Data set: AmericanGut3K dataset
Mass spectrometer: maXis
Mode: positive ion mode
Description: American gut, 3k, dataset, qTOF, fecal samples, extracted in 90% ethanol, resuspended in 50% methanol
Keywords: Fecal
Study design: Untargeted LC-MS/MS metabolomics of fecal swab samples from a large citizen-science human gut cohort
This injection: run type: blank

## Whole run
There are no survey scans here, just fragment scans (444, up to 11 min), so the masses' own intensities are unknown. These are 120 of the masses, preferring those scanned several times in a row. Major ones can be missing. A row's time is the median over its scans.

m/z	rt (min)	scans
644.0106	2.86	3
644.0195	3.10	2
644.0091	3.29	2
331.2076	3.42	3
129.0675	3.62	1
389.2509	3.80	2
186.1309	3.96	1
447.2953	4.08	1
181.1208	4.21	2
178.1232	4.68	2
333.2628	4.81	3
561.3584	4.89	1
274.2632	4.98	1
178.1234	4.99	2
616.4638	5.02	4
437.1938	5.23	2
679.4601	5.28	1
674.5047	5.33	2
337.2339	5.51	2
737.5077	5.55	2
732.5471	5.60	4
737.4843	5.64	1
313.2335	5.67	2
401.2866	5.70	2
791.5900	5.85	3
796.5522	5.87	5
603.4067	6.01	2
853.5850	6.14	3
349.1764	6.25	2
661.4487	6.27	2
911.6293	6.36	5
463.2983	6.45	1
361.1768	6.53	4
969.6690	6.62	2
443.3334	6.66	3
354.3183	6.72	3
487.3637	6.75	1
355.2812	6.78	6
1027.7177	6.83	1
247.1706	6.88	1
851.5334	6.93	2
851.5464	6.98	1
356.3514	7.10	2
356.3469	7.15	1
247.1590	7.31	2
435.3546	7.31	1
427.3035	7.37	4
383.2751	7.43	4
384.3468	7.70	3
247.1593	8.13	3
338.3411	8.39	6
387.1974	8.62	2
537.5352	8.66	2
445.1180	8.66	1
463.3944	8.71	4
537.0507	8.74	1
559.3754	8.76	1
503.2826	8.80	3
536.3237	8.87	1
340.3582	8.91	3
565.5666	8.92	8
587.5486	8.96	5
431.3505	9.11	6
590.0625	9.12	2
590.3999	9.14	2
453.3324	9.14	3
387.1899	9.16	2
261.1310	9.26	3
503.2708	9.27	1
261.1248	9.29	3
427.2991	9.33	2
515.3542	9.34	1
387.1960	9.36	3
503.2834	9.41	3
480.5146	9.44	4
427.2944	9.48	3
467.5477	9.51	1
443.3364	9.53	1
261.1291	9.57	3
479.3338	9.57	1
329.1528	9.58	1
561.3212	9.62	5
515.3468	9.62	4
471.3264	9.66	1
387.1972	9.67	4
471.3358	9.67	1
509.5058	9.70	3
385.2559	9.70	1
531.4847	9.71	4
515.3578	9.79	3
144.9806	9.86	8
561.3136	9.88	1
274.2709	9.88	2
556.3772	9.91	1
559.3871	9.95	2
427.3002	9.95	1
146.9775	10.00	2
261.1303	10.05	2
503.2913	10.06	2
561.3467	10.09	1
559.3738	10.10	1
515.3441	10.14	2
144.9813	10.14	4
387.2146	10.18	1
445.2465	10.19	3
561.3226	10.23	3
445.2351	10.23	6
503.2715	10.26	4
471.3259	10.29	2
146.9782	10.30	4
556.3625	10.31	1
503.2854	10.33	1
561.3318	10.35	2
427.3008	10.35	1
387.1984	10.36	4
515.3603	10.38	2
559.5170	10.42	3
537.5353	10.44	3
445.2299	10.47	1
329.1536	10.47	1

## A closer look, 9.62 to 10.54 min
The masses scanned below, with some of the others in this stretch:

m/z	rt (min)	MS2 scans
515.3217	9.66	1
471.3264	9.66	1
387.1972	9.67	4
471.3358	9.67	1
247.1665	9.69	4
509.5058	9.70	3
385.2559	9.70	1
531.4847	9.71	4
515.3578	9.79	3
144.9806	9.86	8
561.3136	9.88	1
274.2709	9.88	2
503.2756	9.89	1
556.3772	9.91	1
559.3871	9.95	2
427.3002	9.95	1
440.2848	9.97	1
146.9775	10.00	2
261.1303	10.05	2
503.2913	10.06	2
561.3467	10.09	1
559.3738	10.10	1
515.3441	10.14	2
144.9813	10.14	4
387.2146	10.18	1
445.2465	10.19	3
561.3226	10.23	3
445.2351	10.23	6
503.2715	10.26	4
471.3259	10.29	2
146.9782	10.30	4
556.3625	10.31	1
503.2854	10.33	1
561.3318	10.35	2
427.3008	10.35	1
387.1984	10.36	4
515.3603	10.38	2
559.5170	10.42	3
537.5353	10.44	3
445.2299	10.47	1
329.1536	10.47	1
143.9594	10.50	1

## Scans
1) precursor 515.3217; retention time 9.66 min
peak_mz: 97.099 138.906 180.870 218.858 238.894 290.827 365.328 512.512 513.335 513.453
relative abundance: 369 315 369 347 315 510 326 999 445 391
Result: Best ion formula, uncertain: C27H47O9+. A better scan would help confirm this.

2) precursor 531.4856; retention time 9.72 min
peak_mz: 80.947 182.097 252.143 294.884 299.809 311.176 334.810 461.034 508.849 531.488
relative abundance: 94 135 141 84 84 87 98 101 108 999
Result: Best ion formula, uncertain: C32H64N2NaO2+. Another ion of the same compound would help confirm this.

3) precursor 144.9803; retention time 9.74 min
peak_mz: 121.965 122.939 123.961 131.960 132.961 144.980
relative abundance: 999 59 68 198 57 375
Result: Reads as inorganic or metal-containing ion.

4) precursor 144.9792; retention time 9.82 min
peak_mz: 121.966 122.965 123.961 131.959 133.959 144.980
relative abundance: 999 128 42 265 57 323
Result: Reads as inorganic or metal-containing ion.

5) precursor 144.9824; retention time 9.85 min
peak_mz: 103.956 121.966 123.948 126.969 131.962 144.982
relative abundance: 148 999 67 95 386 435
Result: Likely chromium adduct ion: CrC2H7NO3+.

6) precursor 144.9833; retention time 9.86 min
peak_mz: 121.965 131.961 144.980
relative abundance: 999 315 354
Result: Best ion formula, uncertain: C5H2N2NaS+. The call may need more than this one scan. Some main peaks are unassigned, so the spectrum may be mixed.

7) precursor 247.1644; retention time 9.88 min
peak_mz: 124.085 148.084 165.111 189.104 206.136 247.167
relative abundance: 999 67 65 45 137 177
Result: Best ion formula, uncertain: C11H23N2O4+. A better scan would help confirm this.

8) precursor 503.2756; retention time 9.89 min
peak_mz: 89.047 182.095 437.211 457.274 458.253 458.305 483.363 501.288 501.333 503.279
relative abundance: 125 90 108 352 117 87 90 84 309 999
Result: Mass differences fit CH3NO to 458.253.

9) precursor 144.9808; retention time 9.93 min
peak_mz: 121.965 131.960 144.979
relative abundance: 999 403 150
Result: Reads as inorganic or metal-containing ion.

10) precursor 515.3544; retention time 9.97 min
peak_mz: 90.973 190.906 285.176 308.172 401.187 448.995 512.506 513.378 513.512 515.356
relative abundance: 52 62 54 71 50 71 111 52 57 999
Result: Best ion formula, uncertain: C28H51O8+. A better scan would help confirm this.

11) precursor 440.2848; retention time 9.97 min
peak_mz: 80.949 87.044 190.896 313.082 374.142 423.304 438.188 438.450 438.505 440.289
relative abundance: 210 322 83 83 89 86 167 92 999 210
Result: By mass alone: 87.044 C4H7O2+.

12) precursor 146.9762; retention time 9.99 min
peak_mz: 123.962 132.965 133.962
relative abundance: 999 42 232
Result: Reads as inorganic or metal-containing ion. A better scan would help confirm this.

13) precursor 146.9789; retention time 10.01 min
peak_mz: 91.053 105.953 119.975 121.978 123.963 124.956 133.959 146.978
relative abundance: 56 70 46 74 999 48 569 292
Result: Reads as inorganic or metal-containing ion.

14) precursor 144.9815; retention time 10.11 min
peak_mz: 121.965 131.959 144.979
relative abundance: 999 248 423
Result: Reads as inorganic or metal-containing ion.

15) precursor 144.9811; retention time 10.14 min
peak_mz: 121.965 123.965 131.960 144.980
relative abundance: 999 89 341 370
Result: Reads as inorganic or metal-containing ion.

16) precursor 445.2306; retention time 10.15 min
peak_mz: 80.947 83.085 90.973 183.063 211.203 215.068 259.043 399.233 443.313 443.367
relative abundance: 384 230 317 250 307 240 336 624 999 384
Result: By mass alone: 83.085 C6H11+.

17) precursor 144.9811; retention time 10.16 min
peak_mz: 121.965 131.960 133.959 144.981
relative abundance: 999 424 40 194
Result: Reads as inorganic or metal-containing ion.

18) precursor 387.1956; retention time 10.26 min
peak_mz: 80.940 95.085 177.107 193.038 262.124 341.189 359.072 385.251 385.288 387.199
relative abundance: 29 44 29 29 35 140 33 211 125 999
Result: Mass differences fit CH2O2 to 341.189. By mass alone: 95.085 C7H11+.

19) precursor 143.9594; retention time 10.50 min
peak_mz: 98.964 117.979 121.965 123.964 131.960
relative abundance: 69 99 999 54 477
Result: Reads as inorganic or metal-containing ion. A better scan would help confirm this.

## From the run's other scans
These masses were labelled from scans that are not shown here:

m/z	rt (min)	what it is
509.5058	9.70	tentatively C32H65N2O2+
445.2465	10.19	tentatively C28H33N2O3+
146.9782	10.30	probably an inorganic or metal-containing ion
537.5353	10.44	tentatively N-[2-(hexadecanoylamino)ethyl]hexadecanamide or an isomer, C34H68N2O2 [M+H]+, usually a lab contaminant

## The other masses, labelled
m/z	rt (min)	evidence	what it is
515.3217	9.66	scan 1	tentatively C27H47O9+
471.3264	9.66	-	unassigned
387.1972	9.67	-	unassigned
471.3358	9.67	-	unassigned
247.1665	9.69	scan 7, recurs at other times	tentatively C11H23N2O4+ (perhaps background, or a peak's tail)
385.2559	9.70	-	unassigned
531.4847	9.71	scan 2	tentatively C32H64N2NaO2+
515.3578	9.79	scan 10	tentatively C28H51O8+
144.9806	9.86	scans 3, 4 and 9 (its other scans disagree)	probably an inorganic or metal-containing ion
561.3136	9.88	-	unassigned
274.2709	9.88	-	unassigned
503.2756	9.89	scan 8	unassigned
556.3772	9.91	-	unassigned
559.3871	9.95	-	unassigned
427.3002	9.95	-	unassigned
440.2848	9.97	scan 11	unassigned
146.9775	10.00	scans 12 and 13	probably an inorganic or metal-containing ion
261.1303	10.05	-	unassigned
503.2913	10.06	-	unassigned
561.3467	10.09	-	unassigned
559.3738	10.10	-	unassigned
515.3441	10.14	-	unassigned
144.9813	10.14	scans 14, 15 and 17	probably an inorganic or metal-containing ion
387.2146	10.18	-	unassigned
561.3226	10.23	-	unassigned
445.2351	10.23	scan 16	unassigned
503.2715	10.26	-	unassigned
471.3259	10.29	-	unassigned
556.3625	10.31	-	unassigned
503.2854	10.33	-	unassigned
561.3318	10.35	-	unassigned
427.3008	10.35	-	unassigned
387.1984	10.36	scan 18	unassigned
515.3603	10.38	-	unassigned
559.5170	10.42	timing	probably [M+Na]+ of the molecule that gives 537.5353 (tentatively N-[2-(hexadecanoylamino)ethyl]hexadecanamide or an isomer), usually a lab contaminant
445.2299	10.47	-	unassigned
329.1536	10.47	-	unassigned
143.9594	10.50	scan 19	probably an inorganic or metal-containing ion

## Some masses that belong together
- At 10.44 min, 2 masses probably come from one molecule, tentatively N-[2-(hexadecanoylamino)ethyl]hexadecanamide or an isomer (C34H68N2O2), usually a lab contaminant: 537.5353 [M+H]+ and 559.5170 [M+Na]+.